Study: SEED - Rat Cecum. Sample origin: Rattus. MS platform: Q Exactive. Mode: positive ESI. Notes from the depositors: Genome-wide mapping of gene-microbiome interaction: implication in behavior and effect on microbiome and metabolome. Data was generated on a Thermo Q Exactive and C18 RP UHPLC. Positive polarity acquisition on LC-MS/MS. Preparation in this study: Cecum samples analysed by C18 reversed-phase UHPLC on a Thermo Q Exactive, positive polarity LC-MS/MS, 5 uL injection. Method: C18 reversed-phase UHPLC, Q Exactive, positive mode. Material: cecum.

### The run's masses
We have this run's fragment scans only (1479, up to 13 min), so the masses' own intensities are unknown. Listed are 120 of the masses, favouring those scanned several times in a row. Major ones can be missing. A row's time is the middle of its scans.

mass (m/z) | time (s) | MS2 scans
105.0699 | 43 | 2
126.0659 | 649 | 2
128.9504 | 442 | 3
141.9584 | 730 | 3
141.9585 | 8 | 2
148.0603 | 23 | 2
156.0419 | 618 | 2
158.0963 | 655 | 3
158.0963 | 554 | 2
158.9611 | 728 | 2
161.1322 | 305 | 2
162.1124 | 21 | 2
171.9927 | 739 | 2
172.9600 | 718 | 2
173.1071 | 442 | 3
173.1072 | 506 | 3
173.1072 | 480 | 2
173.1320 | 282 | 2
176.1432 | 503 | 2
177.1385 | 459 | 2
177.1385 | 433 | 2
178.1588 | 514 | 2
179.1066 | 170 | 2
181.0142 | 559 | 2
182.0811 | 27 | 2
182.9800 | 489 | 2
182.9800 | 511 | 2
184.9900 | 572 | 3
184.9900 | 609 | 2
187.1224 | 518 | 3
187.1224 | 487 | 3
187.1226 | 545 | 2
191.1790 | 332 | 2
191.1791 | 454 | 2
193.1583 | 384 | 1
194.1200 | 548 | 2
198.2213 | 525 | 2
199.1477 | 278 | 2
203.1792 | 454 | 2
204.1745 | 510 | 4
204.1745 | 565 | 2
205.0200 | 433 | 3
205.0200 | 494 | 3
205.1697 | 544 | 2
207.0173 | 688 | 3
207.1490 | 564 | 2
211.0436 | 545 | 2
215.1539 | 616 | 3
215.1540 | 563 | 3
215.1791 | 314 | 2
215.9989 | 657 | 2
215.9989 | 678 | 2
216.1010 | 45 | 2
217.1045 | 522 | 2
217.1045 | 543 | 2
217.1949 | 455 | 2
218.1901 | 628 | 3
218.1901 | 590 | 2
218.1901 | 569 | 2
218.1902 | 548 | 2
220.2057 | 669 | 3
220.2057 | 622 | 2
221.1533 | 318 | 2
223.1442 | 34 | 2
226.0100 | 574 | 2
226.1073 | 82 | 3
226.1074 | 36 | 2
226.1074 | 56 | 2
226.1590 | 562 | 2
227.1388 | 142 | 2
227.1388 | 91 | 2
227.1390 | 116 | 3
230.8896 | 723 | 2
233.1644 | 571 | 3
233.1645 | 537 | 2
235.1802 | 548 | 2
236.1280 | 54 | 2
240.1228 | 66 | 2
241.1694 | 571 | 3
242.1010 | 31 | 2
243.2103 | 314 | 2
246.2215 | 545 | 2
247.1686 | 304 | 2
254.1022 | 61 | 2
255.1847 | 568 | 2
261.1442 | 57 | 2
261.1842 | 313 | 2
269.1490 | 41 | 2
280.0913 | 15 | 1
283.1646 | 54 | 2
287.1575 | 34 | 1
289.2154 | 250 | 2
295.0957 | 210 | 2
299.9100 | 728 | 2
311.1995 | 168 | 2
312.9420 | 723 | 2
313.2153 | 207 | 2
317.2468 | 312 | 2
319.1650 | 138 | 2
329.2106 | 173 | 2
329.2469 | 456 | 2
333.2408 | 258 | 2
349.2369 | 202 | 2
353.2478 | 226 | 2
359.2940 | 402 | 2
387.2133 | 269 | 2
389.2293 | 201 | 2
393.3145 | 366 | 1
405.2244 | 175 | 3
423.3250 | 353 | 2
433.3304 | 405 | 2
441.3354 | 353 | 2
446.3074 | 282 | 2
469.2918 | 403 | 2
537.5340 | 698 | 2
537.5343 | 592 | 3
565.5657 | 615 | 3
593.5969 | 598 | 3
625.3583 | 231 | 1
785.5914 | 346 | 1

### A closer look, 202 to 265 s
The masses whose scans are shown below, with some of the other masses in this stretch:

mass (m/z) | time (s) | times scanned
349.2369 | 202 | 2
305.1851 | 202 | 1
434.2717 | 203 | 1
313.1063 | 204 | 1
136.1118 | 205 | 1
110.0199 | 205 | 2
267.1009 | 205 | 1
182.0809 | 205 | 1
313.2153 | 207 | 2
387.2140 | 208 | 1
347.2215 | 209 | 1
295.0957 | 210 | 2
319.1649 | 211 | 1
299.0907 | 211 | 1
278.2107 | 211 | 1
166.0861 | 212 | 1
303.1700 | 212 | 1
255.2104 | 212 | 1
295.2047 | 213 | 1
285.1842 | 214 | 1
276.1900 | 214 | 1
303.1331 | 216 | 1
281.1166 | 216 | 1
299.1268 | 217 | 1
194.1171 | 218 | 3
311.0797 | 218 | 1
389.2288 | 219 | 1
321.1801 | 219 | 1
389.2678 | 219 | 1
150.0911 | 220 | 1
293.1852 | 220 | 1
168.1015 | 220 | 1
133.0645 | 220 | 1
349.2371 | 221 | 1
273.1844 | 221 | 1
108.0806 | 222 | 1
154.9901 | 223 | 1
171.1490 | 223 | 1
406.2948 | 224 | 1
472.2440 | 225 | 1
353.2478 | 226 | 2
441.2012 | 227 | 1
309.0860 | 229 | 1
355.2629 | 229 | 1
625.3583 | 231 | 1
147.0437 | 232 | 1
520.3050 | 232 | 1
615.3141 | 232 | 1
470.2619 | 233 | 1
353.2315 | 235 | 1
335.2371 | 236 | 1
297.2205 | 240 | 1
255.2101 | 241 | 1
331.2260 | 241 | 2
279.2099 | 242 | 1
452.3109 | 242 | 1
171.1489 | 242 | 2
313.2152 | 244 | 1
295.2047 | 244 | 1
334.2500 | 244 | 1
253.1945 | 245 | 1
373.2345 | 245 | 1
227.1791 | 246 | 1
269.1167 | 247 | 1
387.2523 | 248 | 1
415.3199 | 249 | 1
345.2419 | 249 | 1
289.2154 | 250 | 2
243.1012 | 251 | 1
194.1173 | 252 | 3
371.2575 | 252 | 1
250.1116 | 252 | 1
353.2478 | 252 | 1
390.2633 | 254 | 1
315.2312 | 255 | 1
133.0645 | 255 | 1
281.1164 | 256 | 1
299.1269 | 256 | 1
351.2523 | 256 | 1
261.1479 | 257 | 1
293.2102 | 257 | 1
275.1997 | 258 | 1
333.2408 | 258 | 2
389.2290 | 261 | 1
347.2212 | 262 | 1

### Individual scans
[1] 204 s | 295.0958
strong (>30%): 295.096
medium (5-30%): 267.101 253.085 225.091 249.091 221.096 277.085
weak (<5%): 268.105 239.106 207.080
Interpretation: The ion is C18H15O4+. Estimated probability 1.00.
Peaks: 295.096: C18H15O4+ (precursor) | 277.085: C18H13O3+ (loss of H2O) | 267.101: C17H15O3+ (loss of CO) | 253.085: C16H13O3+ (loss of C2H2O) | 249.091: C17H13O2+ (loss of CH2O2) | 239.106: C16H15O2+ (loss of C2O2) | 225.091: C15H13O2+ (loss of C3H2O2) | 221.096: C16H13O+ (loss of C2H2O3) | 207.080: C15H11O+ (loss of C3H4O3)

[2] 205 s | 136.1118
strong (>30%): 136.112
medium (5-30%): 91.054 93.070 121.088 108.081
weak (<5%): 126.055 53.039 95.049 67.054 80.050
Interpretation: The ion is C9H14N+. Estimated probability 1.00.
Peaks: 136.112: C9H14N+ (precursor) | 121.088: C8H11N+• | 108.081: C7H10N+ (loss of C2H4) | 93.070: C7H9+ (loss of C2H5N) | 91.054: C7H7+ (loss of C2H7N) | 80.050: C5H6N+ (loss of C4H8) | 67.054: C5H7+ (loss of C4H7N) | 53.039: C4H5+ (loss of C5H9N)

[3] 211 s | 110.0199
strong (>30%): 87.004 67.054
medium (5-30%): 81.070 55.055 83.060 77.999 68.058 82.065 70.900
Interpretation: Reads as inorganic or metal-containing ion. This scan alone may not settle the call. Estimated probability 0.90.

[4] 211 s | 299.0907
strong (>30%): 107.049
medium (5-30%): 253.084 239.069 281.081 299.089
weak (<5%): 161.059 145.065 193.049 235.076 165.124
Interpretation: Likely formula C17H14O5 ([M+H]+, ion C17H15O5+). Estimated probability 0.85.
Peaks: 299.089: C17H15O5+ (precursor) | 281.081: C17H13O4+ (loss of H2O) | 239.069: C15H11O3+ (loss of C2H4O2) | 107.049: C7H7O+
Possible structures for C17H14O5 [M+H]+ (probability): O=C1C=C(c2ccc(O)cc2O)C(Cc2ccc(O)cc2)O1 (0.49) | O=C(O)C=C1c2ccc(O)cc2OC1Cc1ccc(O)cc1 (0.04) | O=C1OC(Cc2ccc(O)cc2)C(c2ccc(O)cc2)=C1O (0.03) | none of these (0.44)

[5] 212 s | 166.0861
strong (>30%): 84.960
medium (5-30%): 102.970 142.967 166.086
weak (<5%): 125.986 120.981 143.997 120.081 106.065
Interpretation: The ion is C9H12NO2+. Much of the strong signal is not assigned to this ion.

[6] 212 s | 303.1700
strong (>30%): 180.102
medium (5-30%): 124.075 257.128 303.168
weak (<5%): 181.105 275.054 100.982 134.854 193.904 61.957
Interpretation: Ion formula probably C17H23N2O3+. Estimated probability 0.53.
Peaks: 303.168: C17H23N2O3+ (precursor) | 257.128: C15H17N2O2+ (loss of C2H6O) | 180.102: C10H14NO2+ | 124.075: C7H10NO+

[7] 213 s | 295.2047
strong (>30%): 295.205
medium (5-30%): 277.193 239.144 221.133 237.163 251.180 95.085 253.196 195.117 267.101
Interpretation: The ion is C21H27O+. Estimated probability 0.99.
Peaks: 295.205: C21H27O+ (precursor) | 251.180: C19H23+ (loss of C2H4O) | 237.163: C18H21+ (loss of C3H6O) | 221.133: C17H17+ (loss of C4H10O) | 195.117: C15H15+ | 95.085: C7H11+

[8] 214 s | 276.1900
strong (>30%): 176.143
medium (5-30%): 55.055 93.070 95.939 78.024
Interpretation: By mass alone: 55.055 C4H7+.

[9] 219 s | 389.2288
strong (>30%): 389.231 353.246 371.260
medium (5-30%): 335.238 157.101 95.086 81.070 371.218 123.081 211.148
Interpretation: The ion is C21H34NaO5+. This scan alone may not settle the call.

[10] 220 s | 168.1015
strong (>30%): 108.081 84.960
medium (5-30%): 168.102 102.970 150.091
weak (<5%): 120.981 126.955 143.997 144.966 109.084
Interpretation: Ion formula probably C9H14NO2+. This scan alone may not settle the call. Estimated probability 0.71.
Peaks: 168.102: C9H14NO2+ (precursor) | 150.091: C9H12NO+ (loss of H2O) | 108.081: C7H10N+ (loss of C2H4O2)

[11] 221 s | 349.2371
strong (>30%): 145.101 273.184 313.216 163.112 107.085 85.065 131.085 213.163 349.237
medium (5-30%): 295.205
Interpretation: Likely formula C21H32O4 ([M+H]+, ion C21H33O4+). Estimated probability 0.94.
Peaks: 349.237: C21H33O4+ (precursor) | 313.216: C21H29O2+ (loss of 2 H2O) | 295.205: C21H27O+ (loss of 3 H2O) | 273.184: C18H25O2+ (loss of C3H8O2) | 213.163: C16H21+ | 163.112: C11H15O+ | 145.101: C11H13+ | 131.085: C10H11+ | 107.085: C8H11+ | 85.065: C5H9O+
Possible structures for C21H32O4 [M+H]+ (probability): CC(=O)C1CCC2(O)C1(C)CCC1C34CCC(O)CC3CCC12OC4 (0.06) | CC(=O)C1(O)CCC2C3CCC4CC(O)CCC4(C)C3C(=O)CC21C (0.05) | Alfadolone, CC12CC(=O)C3C(CCC4CC(O)CCC43C)C1CCC2C(=O)CO (0.04) | CC(=O)C1CCC2C3CCC4CC(O)C(O)CC4(C)C3C(=O)CC12C (0.03) | none of these (0.82)

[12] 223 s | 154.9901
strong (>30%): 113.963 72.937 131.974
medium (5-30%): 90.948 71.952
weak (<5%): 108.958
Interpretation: Reads as inorganic or metal-containing ion. Estimated probability 0.80.

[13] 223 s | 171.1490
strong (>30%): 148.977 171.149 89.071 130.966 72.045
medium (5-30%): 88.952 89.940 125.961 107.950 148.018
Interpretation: Ion formula probably C9H19N2O+. Much of the strong signal is not assigned to this ion.

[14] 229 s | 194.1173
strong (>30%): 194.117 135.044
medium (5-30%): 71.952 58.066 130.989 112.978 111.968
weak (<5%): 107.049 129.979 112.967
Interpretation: Likely formula C11H16NO2 ([M]+, ion C11H16NO2+). Estimated probability 0.81.
Peaks: 194.117: C11H16NO2+ (precursor) | 135.044: C8H7O2+ (loss of C3H9N) | 107.049: C7H7O+ (loss of C4H9NO) | 58.066: C3H8N+
Possible structures for C11H16NO2 [M]+ (probability): (4-carboxyphenyl)methyl-trimethylazanium, C[N+](C)(C)Cc1ccc(C(=O)O)cc1 (0.48) | (3-carboxyphenyl)methyl-trimethylazanium, C[N+](C)(C)Cc1cccc(C(=O)O)c1 (0.03) | none of these (0.49)

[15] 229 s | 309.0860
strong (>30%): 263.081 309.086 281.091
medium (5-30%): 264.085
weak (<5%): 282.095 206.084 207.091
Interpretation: [M+H]+ of C17H12N2O4, probably Flazin, O=C(O)c1cc2c([nH]c3ccccc32)c(-c2ccc(CO)o2)n1. Estimated probability 0.75.
Peaks: 309.086: C17H13N2O4+ (precursor) | 281.091: C16H13N2O3+ (loss of CO) | 263.081: C16H11N2O2+ (loss of CH2O2)
Possible structures for C17H12N2O4 [M+H]+ (probability): Flazin, O=C(O)c1cc2c([nH]c3ccccc32)c(-c2ccc(CO)o2)n1 (0.75) | none of these (0.25)

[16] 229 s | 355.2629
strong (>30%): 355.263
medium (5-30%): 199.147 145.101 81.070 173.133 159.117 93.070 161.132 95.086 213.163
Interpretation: The ion is C24H35O2+. Estimated probability 1.00.
Peaks: 355.263: C24H35O2+ (precursor) | 213.163: C16H21+ | 199.147: C15H19+ | 173.133: C13H17+ | 161.132: C12H17+ | 159.117: C12H15+ | 145.101: C11H13+ | 95.086: C7H11+ | 93.070: C7H9+ | 81.070: C6H9+
Possible structures for C24H38O4 [M+H-2H2O]+ (probability): Apocholic acid, CC(CCC(=O)O)C1CCC2=C3CCC4CC(O)CCC4(C)C3CC(O)C21C (0.07) | 3a,7k-chenodeoxy-cholic-acid, CC(CCC(=O)O)C1CCC2C3C(=O)CC4CC(O)CCC4(C)C3CCC12C (0.04) | none of these (0.89)

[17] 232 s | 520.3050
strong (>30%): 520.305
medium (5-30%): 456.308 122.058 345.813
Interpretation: Ion formula probably C27H47NNaO5S+. This scan alone may not settle the call. Estimated probability 0.83.
Peaks: 520.305: C27H47NNaO5S+ (precursor) | 456.308: C26H43NNaO4+ (loss of CH4OS) | 122.058: C5H9NNaO+

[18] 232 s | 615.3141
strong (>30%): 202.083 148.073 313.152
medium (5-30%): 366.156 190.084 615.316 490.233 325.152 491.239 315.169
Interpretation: Tentatively Urobilinogen, CCC1=C(C)C(Cc2[nH]c(Cc3[nH]c(CC4NC(=O)C(C)=C4CC)c(C)c3CCC(=O)O)c(CCC(=O)O)c2C)NC1=O (C33H44N4O6, [M+Na]+). Estimated probability 0.69. Class: Tetrapyrroles and derivatives.
Peaks: 615.316: C33H44N4NaO6+ (precursor) | 491.239: C28H36NaO6+ | 490.233: C28H32N3O5+ | 366.156: C22H21N3NaO+ | 325.152: C17H22N2NaO3+ | 315.169: C18H23N2O3+ | 313.152: C16H22N2NaO3+ | 202.083: C10H13NNaO2+ | 190.084: C9H13NNaO2+ | 148.073: C7H11NNaO+
Possible structures for C33H44N4O6 [M+Na]+ (probability): Urobilinogen, CCC1=C(C)C(Cc2[nH]c(Cc3[nH]c(CC4NC(=O)C(C)=C4CC)c(C)c3CCC(=O)O)c(CCC(=O)O)c2C)NC1=O (0.69) | CCC1=C(C)C(Cc2[nH]c(Cc3[nH]c(CC4NC(=O)C(CC)=C4C)c(C)c3CCC(=O)O)c(CCC(=O)O)c2C)NC1=O (0.08) | none of these (0.23)

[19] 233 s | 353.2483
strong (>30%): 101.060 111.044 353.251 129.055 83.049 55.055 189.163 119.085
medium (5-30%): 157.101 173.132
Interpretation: By mass alone: 173.132 C13H17+, 157.101 C12H13+, 129.055 C6H9O3+, 119.085 C9H11+, 111.044 C6H7O2+, 101.060 C5H9O2+, 83.049 C5H7O+, 55.055 C4H7+.

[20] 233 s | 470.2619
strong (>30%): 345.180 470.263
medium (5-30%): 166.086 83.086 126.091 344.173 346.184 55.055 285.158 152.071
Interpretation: By mass alone: 166.086 C9H12NO2+, 152.071 C8H10NO2+, 126.091 C7H12NO+, 83.086 C6H11+, 55.055 C4H7+.

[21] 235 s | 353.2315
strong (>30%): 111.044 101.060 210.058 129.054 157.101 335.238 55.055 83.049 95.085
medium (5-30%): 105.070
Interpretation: Ion formula probably C20H33O5+. Estimated probability 0.80.
Peaks: 157.101: C12H13+ | 129.054: C6H9O3+ | 111.044: C6H7O2+ | 105.070: C8H9+ | 101.060: C5H9O2+ | 95.085: C7H11+ | 83.049: C5H7O+ | 55.055: C4H7+

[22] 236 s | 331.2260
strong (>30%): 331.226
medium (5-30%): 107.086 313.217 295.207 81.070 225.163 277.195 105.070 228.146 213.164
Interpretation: The ion is C21H31O3+. Estimated probability 0.99.
Peaks: 331.226: C21H31O3+ (precursor) | 277.195: C21H25+ (loss of 3 H2O) | 225.163: C17H21+ | 213.164: C16H21+ | 107.086: C8H11+ | 105.070: C8H9+ | 81.070: C6H9+
Possible structures (probability): C#CC1(O)C(O)CC2C3CCC4CC(=O)CCC4(C)C3CCC21C as [M+H]+ (0.20) | 16,17-Epoxypregnenolone, CC(=O)C12OC1CC1C3CC=C4CC(O)CCC4(C)C3CCC12C as [M+H]+ (0.17) | CC(=O)C1(O)CCC2C3CCC4CC(O)CCC4(C)C3C(=O)CC21C as [M+H-H2O]+ (0.09) | CC12CCCC=C1CCC1C2C(O)CC2(C)C1CCC2(O)C(=O)CO as [M+H-H2O]+ (0.09) | Alfadolone, CC12CC(=O)C3C(CCC4CC(O)CCC43C)C1CCC2C(=O)CO as [M+H-H2O]+ (0.09) | none of these (0.36)

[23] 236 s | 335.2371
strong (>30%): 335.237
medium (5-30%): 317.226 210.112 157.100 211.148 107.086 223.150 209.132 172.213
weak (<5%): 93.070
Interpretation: The ion is C24H31O+. This scan alone may not settle the call. Estimated probability 0.94.
Peaks: 335.237: C24H31O+ (precursor) | 317.226: C24H29+ (loss of H2O) | 211.148: C16H19+ | 209.132: C16H17+ | 157.100: C12H13+ | 107.086: C8H11+ | 93.070: C7H9+
Possible structures for C24H34O3 [M+H-2H2O]+ (probability): 3-Oxo-5beta-chola-7,11-dien-24-oic Acid, CC(CCC(=O)O)C1CCC2C3=CCC4CC(=O)CCC4(C)C3C=CC21C (0.05) | CC12CCC(O)CC1=CC(O)C1C2CCC2(C)C(C3=CCCC3)C(=O)CC12 (0.05) | none of these (0.90)

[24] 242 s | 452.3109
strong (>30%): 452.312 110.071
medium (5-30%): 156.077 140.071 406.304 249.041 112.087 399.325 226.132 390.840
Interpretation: Likely formula C24H41N3O5 ([M+H]+, ion C24H42N3O5+). Estimated probability 0.73.
Peaks: 452.312: C24H42N3O5+ (precursor) | 156.077: C6H10N3O2+ | 140.071: C7H10NO2+ | 112.087: C5H10N3+ | 110.071: C5H8N3+
Possible structures for C24H41N3O5 [M+H]+ (probability): O=C(O)CCCCCCCCCCCCCCCCC(=O)NC(Cc1cnc[nH]1)C(=O)O (in silico) (0.22) | none of these (0.78)

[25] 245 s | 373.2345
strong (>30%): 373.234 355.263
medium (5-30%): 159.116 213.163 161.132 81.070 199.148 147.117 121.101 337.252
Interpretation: Ion formula probably C21H34NaO4+. Estimated probability 0.50.
Peaks: 373.234: C21H34NaO4+ (precursor) | 213.163: C16H21+ | 199.148: C15H19+ | 161.132: C12H17+ | 159.116: C12H15+ | 147.117: C11H15+ | 121.101: C9H13+ | 81.070: C6H9+
Possible structures for C21H34O4 [M+Na]+ (probability): Tetrahydrocorticosterone, CC12CC(O)C3C(CCC4CC(O)CCC43C)C1CCC2C(=O)CO (0.38) | none of these (0.62)

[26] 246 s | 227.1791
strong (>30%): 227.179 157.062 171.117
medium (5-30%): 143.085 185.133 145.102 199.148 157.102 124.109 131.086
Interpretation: The ion is C17H23+. Estimated probability 0.99.
Peaks: 227.179: C17H23+ (precursor) | 199.148: C15H19+ (loss of C2H4) | 185.133: C14H17+ (loss of C3H6) | 171.117: C13H15+ (loss of C4H8) | 157.102: C12H13+ (loss of C5H10) | 145.102: C11H13+ (loss of C6H10) | 143.085: C11H11+ (loss of C6H12) | 131.086: C10H11+ (loss of C7H12)
Possible structures for C17H24O [M+H-H2O]+ (probability): 1,1,4a,6-tetramethyl-3,4,9,9a-tetrahydro-2H-fluoren-9-ol, Cc1ccc2c(c1)C1(C)CCCC(C)(C)C1C2O (0.06) | CC1(C)CCC(C)(C)c2cc3c(cc21)CCC3O (0.04) | none of these (0.90)

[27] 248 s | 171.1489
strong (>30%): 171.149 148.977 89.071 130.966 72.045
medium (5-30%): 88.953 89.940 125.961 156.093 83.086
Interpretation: Ion formula probably C9H19N2O+.

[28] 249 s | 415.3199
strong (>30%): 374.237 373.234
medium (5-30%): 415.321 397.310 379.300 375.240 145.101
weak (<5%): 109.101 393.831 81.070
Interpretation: The ion is C27H43O3+. This scan alone may not settle the call. Much of the strong signal is not assigned to this ion.

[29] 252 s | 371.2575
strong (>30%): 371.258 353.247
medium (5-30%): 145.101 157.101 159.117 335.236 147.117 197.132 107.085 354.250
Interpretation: The ion is C24H35O3+. Estimated probability 1.00. Class: Steroids and steroid derivatives.
Peaks: 371.258: C24H35O3+ (precursor) | 353.247: C24H33O2+ (loss of H2O) | 335.236: C24H31O+ (loss of 2 H2O) | 197.132: C15H17+ | 159.117: C12H15+ | 157.101: C12H13+ | 147.117: C11H15+ | 145.101: C11H13+ | 107.085: C8H11+

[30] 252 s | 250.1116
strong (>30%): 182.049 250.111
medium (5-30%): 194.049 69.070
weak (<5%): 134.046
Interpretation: Tentatively N-(3-methylbut-2-enyl)-2-methylsulfanyl-7H-purin-6-amine, CSc1nc(NCC=C(C)C)c2[nH]cnc2n1 (C11H15N5S, [M+H]+). Estimated probability 0.62.
Peaks: 250.111: C11H16N5S+ (precursor) | 194.049: C7H8N5S+ (loss of C4H8) | 182.049: C6H8N5S+ (loss of C5H8) | 134.046: C5H4N5+ | 69.070: C5H9+
Possible structures for C11H15N5S [M+H]+ (probability): N-(3-methylbut-2-enyl)-2-methylsulfanyl-7H-purin-6-amine, CSc1nc(NCC=C(C)C)c2[nH]cnc2n1 (0.62) | none of these (0.38)

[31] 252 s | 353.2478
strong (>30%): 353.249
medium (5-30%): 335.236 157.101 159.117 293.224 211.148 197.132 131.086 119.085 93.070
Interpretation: The ion is C24H33O2+. Estimated probability 0.99.
Peaks: 353.249: C24H33O2+ (precursor) | 335.236: C24H31O+ (loss of H2O) | 211.148: C16H19+ | 197.132: C15H17+ | 159.117: C12H15+ | 157.101: C12H13+ | 131.086: C10H11+ | 119.085: C9H11+ | 93.070: C7H9+

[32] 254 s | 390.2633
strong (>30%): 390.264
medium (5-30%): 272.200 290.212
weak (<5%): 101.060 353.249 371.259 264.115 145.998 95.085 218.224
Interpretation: The ion is C23H36NO4+. This scan alone may not settle the call. Estimated probability 0.95.
Peaks: 390.264: C23H36NO4+ (precursor) | 290.212: C18H28NO2+ | 272.200: C18H26NO+ | 101.060: C5H9O2+ | 95.085: C7H11+

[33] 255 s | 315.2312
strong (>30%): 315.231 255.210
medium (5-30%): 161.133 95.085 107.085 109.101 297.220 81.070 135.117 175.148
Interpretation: The ion is C21H31O2+. Estimated probability 1.00.
Peaks: 315.231: C21H31O2+ (precursor) | 297.220: C21H29O+ (loss of H2O) | 255.210: C19H27+ (loss of C2H4O2) | 175.148: C13H19+ | 161.133: C12H17+ | 135.117: C10H15+ | 109.101: C8H13+ | 107.085: C8H11+ | 95.085: C7H11+ | 81.070: C6H9+

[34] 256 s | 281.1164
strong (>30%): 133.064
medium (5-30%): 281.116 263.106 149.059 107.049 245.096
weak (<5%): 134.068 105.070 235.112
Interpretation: The ion is C18H17O3+. Estimated probability 0.98.
Peaks: 281.116: C18H17O3+ (precursor) | 263.106: C18H15O2+ (loss of H2O) | 245.096: C18H13O+ (loss of 2 H2O) | 149.059: C9H9O2+ | 133.064: C9H9O+ | 107.049: C7H7O+

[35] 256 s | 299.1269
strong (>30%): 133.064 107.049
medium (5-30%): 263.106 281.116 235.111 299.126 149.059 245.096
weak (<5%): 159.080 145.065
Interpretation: Enterolactone, C18H18O4, [M+H]+, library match (level 2). SMILES O=C1OCC(Cc2cccc(O)c2)C1Cc1cccc(O)c1.
Peaks: 299.126: C18H19O4+ (precursor) | 281.116: C18H17O3+ (loss of H2O) | 263.106: C18H15O2+ (loss of 2 H2O) | 245.096: C18H13O+ (loss of 3 H2O) | 235.111: C17H15O+ (loss of CH2O2 + H2O) | 159.080: C11H11O+ | 149.059: C9H9O2+ | 145.065: C10H9O+ | 133.064: C9H9O+ | 107.049: C7H7O+ from *Cc1cccc(O)c1

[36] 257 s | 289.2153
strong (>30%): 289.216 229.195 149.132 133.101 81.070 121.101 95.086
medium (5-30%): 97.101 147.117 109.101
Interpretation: The ion is C19H29O2+. Estimated probability 1.00.
Peaks: 289.216: C19H29O2+ (precursor) | 229.195: C17H25+ (loss of C2H4O2) | 149.132: C11H17+ | 147.117: C11H15+ | 133.101: C10H13+ | 121.101: C9H13+ | 109.101: C8H13+ | 97.101: C7H13+ | 95.086: C7H11+ | 81.070: C6H9+

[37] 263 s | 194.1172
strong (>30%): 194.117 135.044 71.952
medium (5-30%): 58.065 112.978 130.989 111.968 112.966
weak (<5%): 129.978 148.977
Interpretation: Likely formula C11H16NO2 ([M]+, ion C11H16NO2+). Estimated probability 0.81.
Peaks: 194.117: C11H16NO2+ (precursor) | 135.044: C8H7O2+ (loss of C3H9N) | 58.065: C3H8N+
Possible structures for C11H16NO2 [M]+ (probability): (4-carboxyphenyl)methyl-trimethylazanium, C[N+](C)(C)Cc1ccc(C(=O)O)cc1 (0.48) | (3-carboxyphenyl)methyl-trimethylazanium, C[N+](C)(C)Cc1cccc(C(=O)O)c1 (0.03) | none of these (0.49)

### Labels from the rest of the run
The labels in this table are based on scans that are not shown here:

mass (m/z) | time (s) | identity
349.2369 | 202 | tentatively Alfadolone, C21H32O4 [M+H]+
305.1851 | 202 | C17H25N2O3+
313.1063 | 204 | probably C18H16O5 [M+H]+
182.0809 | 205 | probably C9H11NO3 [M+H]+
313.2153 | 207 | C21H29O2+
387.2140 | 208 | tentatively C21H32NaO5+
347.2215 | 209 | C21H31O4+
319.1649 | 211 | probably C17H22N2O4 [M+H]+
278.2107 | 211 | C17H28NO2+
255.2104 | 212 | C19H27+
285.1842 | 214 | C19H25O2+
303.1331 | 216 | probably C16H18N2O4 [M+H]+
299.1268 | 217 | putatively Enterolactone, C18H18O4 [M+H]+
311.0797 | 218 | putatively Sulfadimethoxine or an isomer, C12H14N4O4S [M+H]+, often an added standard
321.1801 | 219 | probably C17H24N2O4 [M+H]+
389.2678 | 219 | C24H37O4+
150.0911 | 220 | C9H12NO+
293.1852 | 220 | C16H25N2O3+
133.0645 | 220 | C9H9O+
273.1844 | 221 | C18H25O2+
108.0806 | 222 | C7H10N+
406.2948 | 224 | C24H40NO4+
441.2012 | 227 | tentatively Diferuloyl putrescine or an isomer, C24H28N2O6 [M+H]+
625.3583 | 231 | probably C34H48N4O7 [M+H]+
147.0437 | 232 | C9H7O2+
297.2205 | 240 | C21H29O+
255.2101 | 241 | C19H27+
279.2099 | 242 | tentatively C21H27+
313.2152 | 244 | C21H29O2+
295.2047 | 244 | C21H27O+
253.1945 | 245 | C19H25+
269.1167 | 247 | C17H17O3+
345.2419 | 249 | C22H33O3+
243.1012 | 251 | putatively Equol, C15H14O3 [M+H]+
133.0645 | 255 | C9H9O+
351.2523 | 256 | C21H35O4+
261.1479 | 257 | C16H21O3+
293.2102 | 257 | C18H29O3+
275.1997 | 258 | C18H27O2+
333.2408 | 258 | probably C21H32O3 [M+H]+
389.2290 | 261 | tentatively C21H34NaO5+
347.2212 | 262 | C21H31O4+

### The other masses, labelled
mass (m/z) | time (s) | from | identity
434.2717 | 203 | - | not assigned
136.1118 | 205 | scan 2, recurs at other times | C9H14N+ (perhaps background, or a peak's tail)
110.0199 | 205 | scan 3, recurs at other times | probably an inorganic or metal-containing ion (perhaps background, or a peak's tail)
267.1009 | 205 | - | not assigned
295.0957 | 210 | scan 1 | C18H15O4+
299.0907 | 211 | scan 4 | probably C17H14O5 [M+H]+
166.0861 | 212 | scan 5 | probably C9H12NO2+ (the spectrum may be mixed)
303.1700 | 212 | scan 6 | tentatively C17H23N2O3+
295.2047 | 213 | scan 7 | C21H27O+
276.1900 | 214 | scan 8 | not assigned
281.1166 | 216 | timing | probably [M+H-H2O]+ of the molecule that gives 299.1268 (putatively Enterolactone)
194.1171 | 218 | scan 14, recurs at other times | probably C11H16NO2 [M]+ (perhaps background, or a peak's tail)
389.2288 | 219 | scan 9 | probably C21H34NaO5+
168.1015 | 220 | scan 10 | tentatively C9H14NO2+
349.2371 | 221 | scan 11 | probably C21H32O4 [M+H]+
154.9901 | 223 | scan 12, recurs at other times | probably an inorganic or metal-containing ion (perhaps background, or a peak's tail)
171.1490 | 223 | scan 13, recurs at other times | tentatively C9H19N2O+ (the spectrum may be mixed) (perhaps background, or a peak's tail)
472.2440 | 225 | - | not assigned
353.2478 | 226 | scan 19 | not assigned
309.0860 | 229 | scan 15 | likely Flazin, C17H12N2O4 [M+H]+
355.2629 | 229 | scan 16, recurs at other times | C24H35O2+ (perhaps background, or a peak's tail)
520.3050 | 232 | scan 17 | tentatively C27H47NNaO5S+
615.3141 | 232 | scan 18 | tentatively Urobilinogen, C33H44N4O6 [M+Na]+
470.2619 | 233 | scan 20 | not assigned
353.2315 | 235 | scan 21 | tentatively C20H33O5+
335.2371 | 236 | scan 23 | probably C24H31O+
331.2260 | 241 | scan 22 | C21H31O3+
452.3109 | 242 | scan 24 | probably C24H41N3O5 [M+H]+
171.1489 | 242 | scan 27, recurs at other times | tentatively C9H19N2O+ (perhaps background, or a peak's tail)
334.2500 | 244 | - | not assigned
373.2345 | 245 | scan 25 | tentatively C21H34NaO4+
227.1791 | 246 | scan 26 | C17H23+
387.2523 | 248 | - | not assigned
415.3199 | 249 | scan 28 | probably C27H43O3+ (the spectrum may be mixed)
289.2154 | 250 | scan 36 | C19H29O2+
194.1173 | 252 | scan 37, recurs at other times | probably C11H16NO2 [M]+ (perhaps background, or a peak's tail)
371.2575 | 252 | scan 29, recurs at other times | C24H35O3+ (perhaps background, or a peak's tail)
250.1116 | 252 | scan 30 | tentatively N-(3-methylbut-2-enyl)-2-methylsulfanyl-7H-purin-6-amine, C11H15N5S [M+H]+
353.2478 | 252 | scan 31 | C24H33O2+
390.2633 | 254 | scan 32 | probably C23H36NO4+
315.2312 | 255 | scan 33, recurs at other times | C21H31O2+ (perhaps background, or a peak's tail)
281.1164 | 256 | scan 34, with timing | probably [M+H-H2O]+ of the molecule that gives 299.1269 (putatively Enterolactone)
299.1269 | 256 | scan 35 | putatively Enterolactone, C18H18O4 [M+H]+

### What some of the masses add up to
- At 217 s, 2 masses probably come from one molecule, putatively Enterolactone (C18H18O4): 299.1268 [M+H]+ and 281.1166 [M+H-H2O]+.
- At 256 s, 2 masses probably come from one molecule, putatively Enterolactone (C18H18O4): 299.1269 [M+H]+ and 281.1164 [M+H-H2O]+.